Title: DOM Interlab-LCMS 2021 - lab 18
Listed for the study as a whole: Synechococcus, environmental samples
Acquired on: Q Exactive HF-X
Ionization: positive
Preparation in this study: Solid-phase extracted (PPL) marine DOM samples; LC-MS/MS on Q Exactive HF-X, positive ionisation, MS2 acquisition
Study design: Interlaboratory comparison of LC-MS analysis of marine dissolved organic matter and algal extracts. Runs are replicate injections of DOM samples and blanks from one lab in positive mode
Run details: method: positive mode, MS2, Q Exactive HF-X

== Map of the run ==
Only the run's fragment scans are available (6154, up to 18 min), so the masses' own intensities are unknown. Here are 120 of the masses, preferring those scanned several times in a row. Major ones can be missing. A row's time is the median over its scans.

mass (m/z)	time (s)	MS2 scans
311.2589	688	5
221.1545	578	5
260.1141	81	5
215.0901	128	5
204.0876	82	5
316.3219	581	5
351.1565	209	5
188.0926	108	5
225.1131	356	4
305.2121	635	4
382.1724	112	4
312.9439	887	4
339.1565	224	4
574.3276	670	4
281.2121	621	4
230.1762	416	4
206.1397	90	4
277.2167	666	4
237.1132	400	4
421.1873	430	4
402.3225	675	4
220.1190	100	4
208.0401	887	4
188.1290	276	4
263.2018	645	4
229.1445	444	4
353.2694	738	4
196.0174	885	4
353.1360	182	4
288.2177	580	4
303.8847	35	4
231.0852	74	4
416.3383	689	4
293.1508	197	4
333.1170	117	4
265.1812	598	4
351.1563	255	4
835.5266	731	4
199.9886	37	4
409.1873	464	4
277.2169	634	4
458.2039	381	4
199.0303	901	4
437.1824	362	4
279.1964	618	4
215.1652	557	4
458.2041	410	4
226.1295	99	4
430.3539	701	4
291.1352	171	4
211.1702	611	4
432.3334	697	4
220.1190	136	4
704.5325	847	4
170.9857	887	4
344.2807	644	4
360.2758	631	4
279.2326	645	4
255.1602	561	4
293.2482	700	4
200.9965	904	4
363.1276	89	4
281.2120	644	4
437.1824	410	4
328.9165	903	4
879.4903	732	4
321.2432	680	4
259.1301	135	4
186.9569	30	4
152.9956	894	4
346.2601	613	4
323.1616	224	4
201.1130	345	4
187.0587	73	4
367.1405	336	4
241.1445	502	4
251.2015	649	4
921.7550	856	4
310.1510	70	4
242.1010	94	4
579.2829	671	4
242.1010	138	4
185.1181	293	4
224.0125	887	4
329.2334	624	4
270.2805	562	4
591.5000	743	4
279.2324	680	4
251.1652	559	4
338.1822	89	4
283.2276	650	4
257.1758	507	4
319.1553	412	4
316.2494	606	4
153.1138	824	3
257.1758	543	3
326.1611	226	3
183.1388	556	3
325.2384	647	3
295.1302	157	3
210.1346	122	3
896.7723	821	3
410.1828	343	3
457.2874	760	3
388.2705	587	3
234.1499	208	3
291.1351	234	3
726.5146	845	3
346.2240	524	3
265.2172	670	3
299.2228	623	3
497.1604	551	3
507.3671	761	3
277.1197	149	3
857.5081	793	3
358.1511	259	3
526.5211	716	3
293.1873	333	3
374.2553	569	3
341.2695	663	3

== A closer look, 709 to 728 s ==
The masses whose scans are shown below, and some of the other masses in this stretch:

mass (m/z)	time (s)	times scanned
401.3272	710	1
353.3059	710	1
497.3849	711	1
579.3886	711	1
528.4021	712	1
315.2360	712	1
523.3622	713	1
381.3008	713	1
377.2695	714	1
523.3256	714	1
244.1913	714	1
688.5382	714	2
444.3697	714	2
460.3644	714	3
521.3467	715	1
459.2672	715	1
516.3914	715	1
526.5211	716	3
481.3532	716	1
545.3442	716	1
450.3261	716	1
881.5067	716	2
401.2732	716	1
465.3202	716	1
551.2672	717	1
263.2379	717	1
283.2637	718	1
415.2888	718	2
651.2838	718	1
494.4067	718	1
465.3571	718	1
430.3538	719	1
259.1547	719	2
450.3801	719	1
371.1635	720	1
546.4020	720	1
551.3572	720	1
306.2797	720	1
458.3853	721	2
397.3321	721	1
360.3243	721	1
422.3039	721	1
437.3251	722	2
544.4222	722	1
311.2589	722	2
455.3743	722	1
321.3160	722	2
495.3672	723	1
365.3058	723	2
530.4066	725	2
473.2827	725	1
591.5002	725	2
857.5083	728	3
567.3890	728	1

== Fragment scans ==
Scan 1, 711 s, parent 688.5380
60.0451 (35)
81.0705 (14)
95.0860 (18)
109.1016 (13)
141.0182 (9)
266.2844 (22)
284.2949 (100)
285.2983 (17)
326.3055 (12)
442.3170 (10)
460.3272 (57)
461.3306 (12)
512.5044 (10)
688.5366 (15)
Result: [M+H]+ of C38H73NO9; probably alpha-glucuronyl ceramide, CCCCCCCCCCCCCCCC(O)C(COC1OC(C(=O)O)C(O)C(O)C1O)NC(=O)CCCCCCCCCCCCC or a near isomer. (p = 0.70).
Peaks: 60.0451 C2H6NO+; 81.0705 C6H9+; 95.0860 C7H11+; 109.1016 C8H13+; 141.0182 C6H5O4+; 266.2844 C18H36N+; 284.2949 C18H38NO+; 326.3055 C20H40NO2+; 442.3170 C24H44NO6+; 460.3272 C24H46NO7+; 512.5044 C32H66NO3+; 688.5366 C38H74NO9+ precursor

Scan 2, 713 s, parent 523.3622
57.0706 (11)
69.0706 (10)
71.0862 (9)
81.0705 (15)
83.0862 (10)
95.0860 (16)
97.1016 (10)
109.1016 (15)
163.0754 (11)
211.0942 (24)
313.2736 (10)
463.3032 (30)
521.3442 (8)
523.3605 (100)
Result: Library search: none. Ranked ion formulas (unconfirmed): C28H52NaO7+, score 0.22. Small ions: 109.1016 C8H13+, 97.1016 C7H13+, 95.0860 C7H11+, 83.0862 C6H11+, 81.0705 C6H9+, 71.0862 C5H11+, 69.0706 C5H9+, 57.0706 C4H9+.

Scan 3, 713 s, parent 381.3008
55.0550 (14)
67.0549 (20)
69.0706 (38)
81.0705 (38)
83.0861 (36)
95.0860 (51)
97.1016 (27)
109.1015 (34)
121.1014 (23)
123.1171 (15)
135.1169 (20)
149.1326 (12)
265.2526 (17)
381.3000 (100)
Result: The ion is C23H41O4+. (p = 1.00). Likely class: Glycerolipids.
Peaks: 55.0550 C4H7+; 67.0549 C5H7+; 69.0706 C5H9+; 81.0705 C6H9+; 83.0861 C6H11+; 95.0860 C7H11+; 97.1016 C7H13+; 109.1015 C8H13+; 123.1171 C9H15+; 135.1169 C10H15+; 149.1326 C11H17+; 265.2526 C18H33O+; 381.3000 C23H41O4+ precursor

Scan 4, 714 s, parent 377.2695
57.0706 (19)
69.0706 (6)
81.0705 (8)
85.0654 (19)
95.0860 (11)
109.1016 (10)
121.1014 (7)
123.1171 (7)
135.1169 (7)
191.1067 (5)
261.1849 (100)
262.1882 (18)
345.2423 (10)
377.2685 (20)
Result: C23H37O4+; most likely C23H36O4 as [M+H]+. No structure assigned. (p = 0.84).
Peaks: 57.0706 C4H9+; 69.0706 C5H9+; 81.0705 C6H9+; 85.0654 C5H9O+; 95.0860 C7H11+; 109.1016 C8H13+; 123.1171 C9H15+; 135.1169 C10H15+; 191.1067 C12H15O2+; 261.1849 C17H25O2+; 345.2423 C22H33O3+ (CH4O lost); 377.2685 C23H37O4+ precursor

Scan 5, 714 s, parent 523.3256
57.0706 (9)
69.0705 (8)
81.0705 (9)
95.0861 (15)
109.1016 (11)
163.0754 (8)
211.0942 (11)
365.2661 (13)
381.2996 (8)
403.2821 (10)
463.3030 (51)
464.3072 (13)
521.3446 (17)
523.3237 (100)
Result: C27H48NaO8+; most likely C27H48O8 as [M+Na]+. No structure assigned. This scan alone may not settle the call. (p = 0.85).
Candidates for C27H48O8 [M+Na]+, with the chance of each: 2,3-diacetyloxypropyl 12-acetyloxyoctadecanoate, CCCCCCC(CCCCCCCCCCC(=O)OCC(COC(C)=O)OC(C)=O)OC(C)=O 30%; 1,3-diacetyloxypropan-2-yl 12-acetyloxyoctadecanoate, CCCCCCC(CCCCCCCCCCC(=O)OC(COC(C)=O)COC(C)=O)OC(C)=O 6%; CCCCCCCC(CCCCCCCCCC(=O)OCC(COC(C)=O)OC(C)=O)OC(C)=O 5%; 2,3-diacetyloxypropyl 3-acetyloxyoctadecanoate, CCCCCCCCCCCCCCCC(CC(=O)OCC(COC(C)=O)OC(C)=O)OC(C)=O 3%; other 56%
Peaks: 57.0706 C4H9+; 69.0705 C5H9+; 81.0705 C6H9+; 95.0861 C7H11+; 109.1016 C8H13+; 163.0754 C10H11O2+; 211.0942 C9H16NaO4+; 365.2661 C20H38NaO4+; 403.2821 C23H40NaO4+; 463.3030 C25H44NaO6+ (C2H4O2 lost); 523.3237 C27H48NaO8+ precursor

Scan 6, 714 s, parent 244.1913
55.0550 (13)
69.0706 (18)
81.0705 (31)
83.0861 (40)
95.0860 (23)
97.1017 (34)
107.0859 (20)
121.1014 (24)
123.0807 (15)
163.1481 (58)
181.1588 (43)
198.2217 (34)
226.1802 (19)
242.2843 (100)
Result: C13H26NO3+; most likely C13H22O3 as [M+NH4]+. No structure assigned. (p = 0.83).
Peaks: 55.0550 C4H7+; 69.0706 C5H9+; 81.0705 C6H9+; 83.0861 C6H11+; 95.0860 C7H11+; 97.1017 C7H13+; 107.0859 C8H11+; 123.0807 C8H11O+; 163.1481 C12H19+; 181.1588 C12H21O+ (CH5NO2 lost); 226.1802 C13H24NO2+ (H2O lost)

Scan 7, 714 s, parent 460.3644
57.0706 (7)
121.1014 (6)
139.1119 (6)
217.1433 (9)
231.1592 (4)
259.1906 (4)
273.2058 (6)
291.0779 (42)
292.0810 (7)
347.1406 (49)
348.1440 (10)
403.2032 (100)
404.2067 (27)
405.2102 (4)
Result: Ion formula probably C25H50NO6+. Some main peaks are unassigned, so the spectrum may be mixed.

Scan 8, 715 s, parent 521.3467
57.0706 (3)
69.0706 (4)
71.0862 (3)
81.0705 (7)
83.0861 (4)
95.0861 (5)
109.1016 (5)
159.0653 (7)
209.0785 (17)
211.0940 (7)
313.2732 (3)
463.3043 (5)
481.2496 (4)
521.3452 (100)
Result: Ion formula probably C28H50NaO7+.
Peaks: 57.0706 C4H9+; 69.0706 C5H9+; 71.0862 C5H11+; 81.0705 C6H9+; 83.0861 C6H11+; 95.0861 C7H11+; 109.1016 C8H13+; 159.0653 C7H11O4+; 209.0785 C9H14NaO4+; 211.0940 C9H16NaO4+; 313.2732 C19H37O3+; 521.3452 C28H50NaO7+ precursor

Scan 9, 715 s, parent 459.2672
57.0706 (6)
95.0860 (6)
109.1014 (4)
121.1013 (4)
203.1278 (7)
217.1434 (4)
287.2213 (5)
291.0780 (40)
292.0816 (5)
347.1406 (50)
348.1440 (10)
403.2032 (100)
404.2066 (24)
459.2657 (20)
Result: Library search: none. Ranked ion formulas (unconfirmed): C27H40O4P+, score 0.62. If right, neutral C27H39O4P, [M+H]+. If C27H40O4P+: assigned product ions: 403.2032 C23H32O4P+, 347.1406 C19H24O4P+, 291.0780 C15H16O4P+, 109.1014 C8H13+, 95.0860 C7H11+, 57.0706 C4H9+. Neutral losses: C4H8 to 403.2032.

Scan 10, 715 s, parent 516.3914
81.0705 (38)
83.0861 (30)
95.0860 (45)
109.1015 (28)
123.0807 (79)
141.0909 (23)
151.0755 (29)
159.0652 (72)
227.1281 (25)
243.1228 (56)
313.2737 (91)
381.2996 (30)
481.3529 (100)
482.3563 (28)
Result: Ion formula probably C28H54NO7+.
Peaks: 81.0705 C6H9+; 83.0861 C6H11+; 95.0860 C7H11+; 109.1015 C8H13+; 123.0807 C8H11O+; 141.0909 C8H13O2+; 151.0755 C9H11O2+; 159.0652 C7H11O4+; 227.1281 C12H19O4+; 243.1228 C12H19O5+; 313.2737 C19H37O3+; 381.2996 C23H41O4+; 481.3529 C28H49O6+ (H2O + NH3 lost)

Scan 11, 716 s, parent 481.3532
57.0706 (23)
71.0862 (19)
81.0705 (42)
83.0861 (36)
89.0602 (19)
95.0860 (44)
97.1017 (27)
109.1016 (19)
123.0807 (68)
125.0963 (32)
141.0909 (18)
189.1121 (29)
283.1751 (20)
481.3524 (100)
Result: Ion formula probably C28H49O6+. Possibly formed in the source. (p = 0.55).
Peaks: 57.0706 C4H9+; 71.0862 C5H11+; 81.0705 C6H9+; 83.0861 C6H11+; 95.0860 C7H11+; 97.1017 C7H13+; 109.1016 C8H13+; 123.0807 C8H11O+; 125.0963 C8H13O+; 141.0909 C8H13O2+; 189.1121 C9H17O4+; 481.3524 C28H49O6+ precursor

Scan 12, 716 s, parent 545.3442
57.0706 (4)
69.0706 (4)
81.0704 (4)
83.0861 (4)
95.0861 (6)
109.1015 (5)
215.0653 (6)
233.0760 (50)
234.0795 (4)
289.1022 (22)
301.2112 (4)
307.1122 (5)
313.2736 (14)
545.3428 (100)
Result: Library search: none. Formula: undetermined. Small ions: 109.1015 C8H13+, 95.0861 C7H11+, 83.0861 C6H11+, 81.0704 C6H9+, 69.0706 C5H9+, 57.0706 C4H9+.

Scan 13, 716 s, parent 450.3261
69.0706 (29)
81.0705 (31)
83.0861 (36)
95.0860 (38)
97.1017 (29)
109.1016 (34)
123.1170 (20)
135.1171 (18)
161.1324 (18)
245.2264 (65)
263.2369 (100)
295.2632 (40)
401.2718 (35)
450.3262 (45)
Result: Ion formula probably C23H48NO5S+. (p = 0.73).
Peaks: 69.0706 C5H9+; 81.0705 C6H9+; 83.0861 C6H11+; 95.0860 C7H11+; 97.1017 C7H13+; 109.1016 C8H13+; 123.1170 C9H15+; 135.1171 C10H15+; 161.1324 C12H17+; 245.2264 C18H29+; 295.2632 C19H35O2+; 401.2718 C22H41O4S+; 450.3262 C23H48NO5S+ precursor

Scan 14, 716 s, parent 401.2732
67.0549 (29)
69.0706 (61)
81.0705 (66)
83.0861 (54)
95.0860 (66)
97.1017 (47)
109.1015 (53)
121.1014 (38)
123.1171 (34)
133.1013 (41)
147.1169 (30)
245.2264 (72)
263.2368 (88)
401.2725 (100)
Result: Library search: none. Ranked ion formulas (unconfirmed): C22H41O4S+, score 0.39. Small ions: 147.1169 C11H15+, 133.1013 C10H13+, 123.1171 C9H15+, 109.1015 C8H13+, 97.1017 C7H13+, 95.0860 C7H11+, 83.0861 C6H11+, 81.0705 C6H9+, 69.0706 C5H9+, 67.0549 C5H7+.

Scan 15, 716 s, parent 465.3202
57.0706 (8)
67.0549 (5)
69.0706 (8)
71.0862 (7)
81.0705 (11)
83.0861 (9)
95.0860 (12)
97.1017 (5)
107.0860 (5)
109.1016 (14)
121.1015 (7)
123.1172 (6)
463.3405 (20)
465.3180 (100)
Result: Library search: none. Formula: undetermined. Small ions: 123.1172 C9H15+, 109.1016 C8H13+, 107.0860 C8H11+, 97.1017 C7H13+, 95.0860 C7H11+, 83.0861 C6H11+, 81.0705 C6H9+, 71.0862 C5H11+, 69.0706 C5H9+, 67.0549 C5H7+, 57.0706 C4H9+.

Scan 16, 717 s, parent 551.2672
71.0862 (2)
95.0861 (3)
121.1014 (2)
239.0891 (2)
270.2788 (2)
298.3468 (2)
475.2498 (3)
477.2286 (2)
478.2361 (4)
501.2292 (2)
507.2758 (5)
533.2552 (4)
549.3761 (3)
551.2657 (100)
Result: Ion formula probably C32H39O8+. (p = 0.56).
Peaks: 71.0862 C5H11+; 95.0861 C7H11+; 475.2498 C30H35O5+ (C2H4O3 lost); 477.2286 C29H33O6+ (C3H6O2 lost); 478.2361 C29H34O6+•; 501.2292 C31H33O6+; 507.2758 C31H39O6+ (CO2 lost); 533.2552 C32H37O7+ (H2O lost); 551.2657 C32H39O8+ precursor

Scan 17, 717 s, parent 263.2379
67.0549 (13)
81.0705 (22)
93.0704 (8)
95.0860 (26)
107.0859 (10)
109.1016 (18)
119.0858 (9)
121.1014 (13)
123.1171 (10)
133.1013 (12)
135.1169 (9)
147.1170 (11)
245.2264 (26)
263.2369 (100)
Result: The ion is C18H31O+. (p = 1.00). Likely class: Fatty Acyls.
Peaks: 67.0549 C5H7+; 81.0705 C6H9+; 93.0704 C7H9+; 95.0860 C7H11+; 107.0859 C8H11+; 109.1016 C8H13+; 119.0858 C9H11+; 123.1171 C9H15+; 133.1013 C10H13+; 135.1169 C10H15+; 147.1170 C11H15+; 245.2264 C18H29+ (H2O lost); 263.2369 C18H31O+ precursor

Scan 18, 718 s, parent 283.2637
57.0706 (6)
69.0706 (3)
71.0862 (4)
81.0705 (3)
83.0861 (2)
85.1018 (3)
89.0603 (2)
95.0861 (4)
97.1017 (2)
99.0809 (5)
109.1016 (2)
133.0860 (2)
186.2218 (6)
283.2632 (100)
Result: The ion is C18H35O2+. Possibly formed in the source. (p = 1.00).
Peaks: 57.0706 C4H9+; 69.0706 C5H9+; 71.0862 C5H11+; 81.0705 C6H9+; 83.0861 C6H11+; 85.1018 C6H13+; 95.0861 C7H11+; 97.1017 C7H13+; 99.0809 C6H11O+; 109.1016 C8H13+; 283.2632 C18H35O2+ precursor

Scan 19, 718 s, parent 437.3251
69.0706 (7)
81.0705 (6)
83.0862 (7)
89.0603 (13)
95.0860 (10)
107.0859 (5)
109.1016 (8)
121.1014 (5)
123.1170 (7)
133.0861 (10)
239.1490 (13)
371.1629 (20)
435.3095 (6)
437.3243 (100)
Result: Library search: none. Formula: undetermined. Small ions: 123.1170 C9H15+, 109.1016 C8H13+, 107.0859 C8H11+, 95.0860 C7H11+, 89.0603 C4H9O2+, 83.0862 C6H11+, 81.0705 C6H9+, 69.0706 C5H9+. Possible markers: 89.0603 (polyethylene glycol unit).

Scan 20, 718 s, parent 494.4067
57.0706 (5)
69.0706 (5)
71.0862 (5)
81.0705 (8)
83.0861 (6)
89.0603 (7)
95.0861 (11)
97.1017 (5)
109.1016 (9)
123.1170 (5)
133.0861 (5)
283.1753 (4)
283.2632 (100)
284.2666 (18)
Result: C26H56NO7+; most likely C26H52O7 as [M+NH4]+. No structure assigned. Some main peaks are unassigned, so the spectrum may be mixed.

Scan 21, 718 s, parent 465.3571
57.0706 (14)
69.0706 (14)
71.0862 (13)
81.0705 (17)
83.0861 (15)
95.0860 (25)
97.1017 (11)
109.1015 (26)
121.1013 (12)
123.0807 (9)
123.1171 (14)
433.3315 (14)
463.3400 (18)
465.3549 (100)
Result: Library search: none. Formula: undetermined. Neutral losses: CH4O to 433.3315. Small ions: 123.1171 C9H15+, 109.1015 C8H13+, 97.1017 C7H13+, 95.0860 C7H11+, 83.0861 C6H11+, 81.0705 C6H9+, 71.0862 C5H11+, 69.0706 C5H9+, 57.0706 C4H9+.

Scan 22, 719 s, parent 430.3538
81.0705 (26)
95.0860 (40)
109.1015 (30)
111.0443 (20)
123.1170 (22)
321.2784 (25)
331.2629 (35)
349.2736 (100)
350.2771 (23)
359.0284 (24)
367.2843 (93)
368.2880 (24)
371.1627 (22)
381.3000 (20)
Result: C24H48NO5+; most likely C24H44O5 as [M+NH4]+. No structure assigned. (p = 0.96).
Candidates for C24H44O5 [M+NH4]+, with the chance of each: CCCCCCCCCCCCCCCCC1(OC)C=CC(CC(=O)OC)OO1 17%; other 83%
Peaks: 81.0705 C6H9+; 95.0860 C7H11+; 109.1015 C8H13+; 111.0443 C6H7O2+; 123.1170 C9H15+; 321.2784 C21H37O2+; 331.2629 C22H35O2+; 349.2736 C22H37O3+; 367.2843 C22H39O4+; 381.3000 C23H41O4+

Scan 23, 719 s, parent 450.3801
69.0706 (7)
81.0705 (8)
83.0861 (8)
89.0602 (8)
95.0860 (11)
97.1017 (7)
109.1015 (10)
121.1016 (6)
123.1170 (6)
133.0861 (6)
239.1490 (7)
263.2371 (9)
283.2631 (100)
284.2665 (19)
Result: The ion is C24H52NO6+. Some main peaks are unassigned, so the spectrum may be mixed.

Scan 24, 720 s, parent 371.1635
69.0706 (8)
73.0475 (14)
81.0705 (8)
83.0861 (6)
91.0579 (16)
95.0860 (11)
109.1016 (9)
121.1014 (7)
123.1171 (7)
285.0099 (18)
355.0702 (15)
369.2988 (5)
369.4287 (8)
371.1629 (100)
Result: Ion formula probably C20H28KO4+. (p = 0.81).
Peaks: 69.0706 C5H9+; 81.0705 C6H9+; 83.0861 C6H11+; 95.0860 C7H11+; 109.1016 C8H13+; 123.1171 C9H15+; 371.1629 C20H28KO4+ precursor

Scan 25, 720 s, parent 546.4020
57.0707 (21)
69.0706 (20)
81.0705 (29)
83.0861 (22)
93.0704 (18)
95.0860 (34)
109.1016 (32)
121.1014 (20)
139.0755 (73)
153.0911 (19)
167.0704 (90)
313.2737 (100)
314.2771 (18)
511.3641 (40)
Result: Ion formula probably C29H56NO8+.
Peaks: 57.0707 C4H9+; 69.0706 C5H9+; 81.0705 C6H9+; 83.0861 C6H11+; 93.0704 C7H9+; 95.0860 C7H11+; 109.1016 C8H13+; 139.0755 C8H11O2+; 153.0911 C9H13O2+; 167.0704 C9H11O3+; 313.2737 C19H37O3+; 511.3641 C29H51O7+ (H2O + NH3 lost)

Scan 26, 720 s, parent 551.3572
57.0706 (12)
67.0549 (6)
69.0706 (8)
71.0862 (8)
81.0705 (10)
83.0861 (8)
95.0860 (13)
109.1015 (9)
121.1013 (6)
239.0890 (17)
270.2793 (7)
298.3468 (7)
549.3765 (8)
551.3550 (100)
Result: Ion formula probably C29H52NaO8+.
Peaks: 57.0706 C4H9+; 67.0549 C5H7+; 69.0706 C5H9+; 71.0862 C5H11+; 81.0705 C6H9+; 83.0861 C6H11+; 95.0860 C7H11+; 109.1015 C8H13+; 239.0890 C10H16NaO5+; 551.3550 C29H52NaO8+ precursor

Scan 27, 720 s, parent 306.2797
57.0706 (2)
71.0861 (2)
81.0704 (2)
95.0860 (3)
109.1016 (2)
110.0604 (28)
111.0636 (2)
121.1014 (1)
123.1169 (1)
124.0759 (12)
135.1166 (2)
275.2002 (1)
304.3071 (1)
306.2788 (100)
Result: Tentatively 4-(tetradecylamino)phenol, CCCCCCCCCCCCCCNc1ccc(O)cc1 or a related isomer (C20H35NO, [M+H]+). (p = 0.59).
Peaks: 57.0706 C4H9+; 71.0861 C5H11+; 81.0704 C6H9+; 95.0860 C7H11+; 109.1016 C8H13+; 110.0604 C6H8NO+; 123.1169 C9H15+; 124.0759 C7H10NO+; 135.1166 C10H15+; 306.2788 C20H36NO+ precursor

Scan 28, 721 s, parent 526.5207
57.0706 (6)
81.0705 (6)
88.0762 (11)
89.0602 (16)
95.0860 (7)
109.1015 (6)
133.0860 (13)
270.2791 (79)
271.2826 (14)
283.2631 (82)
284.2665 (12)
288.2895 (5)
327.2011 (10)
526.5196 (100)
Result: The ion is C33H68NO3+. (p = 0.98).
Peaks: 57.0706 C4H9+; 81.0705 C6H9+; 95.0860 C7H11+; 109.1015 C8H13+; 270.2791 C17H36NO+; 283.2631 C18H35O2+; 288.2895 C17H38NO2+; 526.5196 C33H68NO3+ precursor

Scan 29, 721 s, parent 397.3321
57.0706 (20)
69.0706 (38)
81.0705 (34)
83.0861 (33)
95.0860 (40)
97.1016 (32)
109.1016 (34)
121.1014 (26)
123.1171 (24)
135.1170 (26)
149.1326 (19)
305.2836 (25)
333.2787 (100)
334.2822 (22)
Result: C24H45O4+; most likely C24H44O4 as [M+H]+. No structure assigned. (p = 0.89). Likely class: Fatty Acyls.
Peaks: 57.0706 C4H9+; 69.0706 C5H9+; 81.0705 C6H9+; 83.0861 C6H11+; 95.0860 C7H11+; 97.1016 C7H13+; 109.1016 C8H13+; 123.1171 C9H15+; 135.1170 C10H15+; 149.1326 C11H17+; 305.2836 C21H37O+ (C3H8O3 lost); 333.2787 C22H37O2+

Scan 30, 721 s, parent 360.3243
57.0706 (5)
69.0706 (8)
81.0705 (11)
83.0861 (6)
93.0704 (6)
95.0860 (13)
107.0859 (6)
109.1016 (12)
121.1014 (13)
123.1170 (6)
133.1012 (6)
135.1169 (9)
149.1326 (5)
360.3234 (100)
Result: A weak lead: FA 22:1 amide, C22H43NO, [M+Na]+. This ion alone may not settle the call. (p = 0.91).
Peaks: 57.0706 C4H9+; 69.0706 C5H9+; 81.0705 C6H9+; 83.0861 C6H11+; 93.0704 C7H9+; 95.0860 C7H11+; 107.0859 C8H11+; 109.1016 C8H13+; 123.1170 C9H15+; 133.1012 C10H13+; 135.1169 C10H15+; 149.1326 C11H17+; 360.3234 C22H43NNaO+ precursor

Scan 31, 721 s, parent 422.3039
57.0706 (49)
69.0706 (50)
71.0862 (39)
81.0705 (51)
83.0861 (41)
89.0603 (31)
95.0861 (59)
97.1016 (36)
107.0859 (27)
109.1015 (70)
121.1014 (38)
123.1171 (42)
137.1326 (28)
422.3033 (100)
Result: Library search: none. Formula: undetermined. Small ions: 137.1326 C10H17+, 123.1171 C9H15+, 109.1015 C8H13+, 107.0859 C8H11+, 97.1016 C7H13+, 95.0861 C7H11+, 89.0603 C4H9O2+, 83.0861 C6H11+, 81.0705 C6H9+, 71.0862 C5H11+, 69.0706 C5H9+, 57.0706 C4H9+. Possible markers: 89.0603 (polyethylene glycol unit).

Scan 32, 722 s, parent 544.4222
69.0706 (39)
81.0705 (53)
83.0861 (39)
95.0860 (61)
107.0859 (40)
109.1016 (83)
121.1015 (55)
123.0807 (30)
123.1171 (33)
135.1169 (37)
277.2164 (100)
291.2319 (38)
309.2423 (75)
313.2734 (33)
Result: Ion formula probably C30H58NO7+. (p = 0.72).
Peaks: 69.0706 C5H9+; 81.0705 C6H9+; 83.0861 C6H11+; 95.0860 C7H11+; 107.0859 C8H11+; 109.1016 C8H13+; 123.0807 C8H11O+; 123.1171 C9H15+; 135.1169 C10H15+; 277.2164 C18H29O2+; 291.2319 C19H31O2+; 309.2423 C19H33O3+; 313.2734 C19H37O3+

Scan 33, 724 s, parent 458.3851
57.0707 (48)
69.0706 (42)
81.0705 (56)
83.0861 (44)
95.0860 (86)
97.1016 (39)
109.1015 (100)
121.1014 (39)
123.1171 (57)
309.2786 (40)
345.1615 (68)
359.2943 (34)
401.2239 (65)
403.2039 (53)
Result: C26H52NO5+; most likely C26H48O5 as [M+NH4]+. No structure assigned. (p = 0.90).
Peaks: 57.0707 C4H9+; 69.0706 C5H9+; 81.0705 C6H9+; 83.0861 C6H11+; 95.0860 C7H11+; 97.1016 C7H13+; 109.1015 C8H13+; 123.1171 C9H15+; 309.2786 C20H37O2+; 359.2943 C24H39O2+

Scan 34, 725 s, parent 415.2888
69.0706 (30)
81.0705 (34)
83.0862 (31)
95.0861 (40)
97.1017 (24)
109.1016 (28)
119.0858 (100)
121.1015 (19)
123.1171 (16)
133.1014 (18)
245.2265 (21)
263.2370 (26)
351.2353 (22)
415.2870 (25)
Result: C23H43O4S+; most likely C23H42O4S as [M+H]+. No structure assigned. (p = 0.71).
Peaks: 69.0706 C5H9+; 81.0705 C6H9+; 83.0862 C6H11+; 95.0861 C7H11+; 97.1017 C7H13+; 109.1016 C8H13+; 119.0858 C9H11+; 123.1171 C9H15+; 133.1014 C10H13+; 245.2265 C18H29+; 263.2370 C18H31O+; 351.2353 C21H35O2S+; 415.2870 C23H43O4S+ precursor

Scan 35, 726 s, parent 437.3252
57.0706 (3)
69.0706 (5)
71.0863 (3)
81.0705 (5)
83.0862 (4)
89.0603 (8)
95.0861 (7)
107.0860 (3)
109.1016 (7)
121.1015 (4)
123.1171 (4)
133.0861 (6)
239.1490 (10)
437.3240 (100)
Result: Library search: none. Formula: undetermined. Small ions: 123.1171 C9H15+, 109.1016 C8H13+, 107.0860 C8H11+, 95.0861 C7H11+, 89.0603 C4H9O2+, 83.0862 C6H11+, 81.0705 C6H9+, 71.0863 C5H11+, 69.0706 C5H9+, 57.0706 C4H9+. Possible markers: 89.0603 (polyethylene glycol unit).

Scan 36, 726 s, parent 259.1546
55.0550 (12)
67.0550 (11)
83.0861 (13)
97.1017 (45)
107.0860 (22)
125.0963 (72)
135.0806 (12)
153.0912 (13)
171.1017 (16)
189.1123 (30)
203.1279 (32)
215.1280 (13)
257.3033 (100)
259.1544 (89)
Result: The ion is C13H23O5+. Possibly formed in the source. (p = 1.00).
Peaks: 55.0550 C4H7+; 67.0550 C5H7+; 83.0861 C6H11+; 97.1017 C7H13+; 107.0860 C8H11+; 125.0963 C8H13O+; 135.0806 C9H11O+; 153.0912 C9H13O2+; 171.1017 C9H15O3+ (C4H8O2 lost); 189.1123 C9H17O4+ (C4H6O lost); 203.1279 C10H19O4+ (C3H4O lost); 215.1280 C11H19O4+ (C2H4O lost); 259.1544 C13H23O5+ precursor

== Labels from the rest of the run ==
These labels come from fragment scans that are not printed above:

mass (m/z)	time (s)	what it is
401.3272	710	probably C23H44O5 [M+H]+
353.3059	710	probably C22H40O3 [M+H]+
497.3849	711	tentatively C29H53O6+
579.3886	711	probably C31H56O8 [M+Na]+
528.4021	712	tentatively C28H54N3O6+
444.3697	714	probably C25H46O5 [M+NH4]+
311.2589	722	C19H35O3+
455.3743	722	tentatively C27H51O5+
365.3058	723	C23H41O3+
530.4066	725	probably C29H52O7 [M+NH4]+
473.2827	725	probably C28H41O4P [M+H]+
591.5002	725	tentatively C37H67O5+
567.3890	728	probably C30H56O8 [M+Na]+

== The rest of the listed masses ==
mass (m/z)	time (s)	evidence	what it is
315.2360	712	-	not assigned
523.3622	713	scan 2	not assigned
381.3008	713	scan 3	C23H41O4+
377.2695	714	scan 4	probably C23H36O4 [M+H]+
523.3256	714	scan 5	probably C27H48O8 [M+Na]+
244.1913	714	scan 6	probably C13H22O3 [M+NH4]+
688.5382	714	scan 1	likely alpha-glucuronyl ceramide or an isomer, C38H73NO9 [M+H]+
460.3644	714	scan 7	tentatively C25H50NO6+ (the spectrum may be mixed)
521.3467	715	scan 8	tentatively C28H50NaO7+
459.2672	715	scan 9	not assigned
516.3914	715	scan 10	tentatively C28H54NO7+
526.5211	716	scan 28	C33H68NO3+
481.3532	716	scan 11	tentatively C28H49O6+
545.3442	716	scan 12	not assigned
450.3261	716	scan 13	tentatively C23H48NO5S+
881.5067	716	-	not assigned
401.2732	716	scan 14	not assigned
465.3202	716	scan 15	not assigned
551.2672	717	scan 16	tentatively C32H39O8+
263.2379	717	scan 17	C18H31O+
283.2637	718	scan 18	C18H35O2+
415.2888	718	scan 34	probably C23H42O4S [M+H]+
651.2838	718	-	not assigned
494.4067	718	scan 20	probably C26H52O7 [M+NH4]+ (the spectrum may be mixed)
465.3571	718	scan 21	not assigned
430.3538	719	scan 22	probably C24H44O5 [M+NH4]+
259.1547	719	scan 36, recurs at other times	C13H23O5+ (perhaps background, or a peak's tail)
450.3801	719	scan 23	probably C24H52NO6+ (the spectrum may be mixed)
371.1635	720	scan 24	tentatively C20H28KO4+
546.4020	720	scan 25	tentatively C29H56NO8+
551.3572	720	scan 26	tentatively C29H52NaO8+
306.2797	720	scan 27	tentatively 4-(tetradecylamino)phenol or an isomer, C20H35NO [M+H]+
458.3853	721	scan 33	probably C26H48O5 [M+NH4]+
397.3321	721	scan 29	probably C24H44O4 [M+H]+
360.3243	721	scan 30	tentatively FA 22:1 amide, C22H43NO [M+Na]+, usually a lab contaminant
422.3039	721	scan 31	not assigned
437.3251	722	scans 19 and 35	not assigned
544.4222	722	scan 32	tentatively C30H58NO7+
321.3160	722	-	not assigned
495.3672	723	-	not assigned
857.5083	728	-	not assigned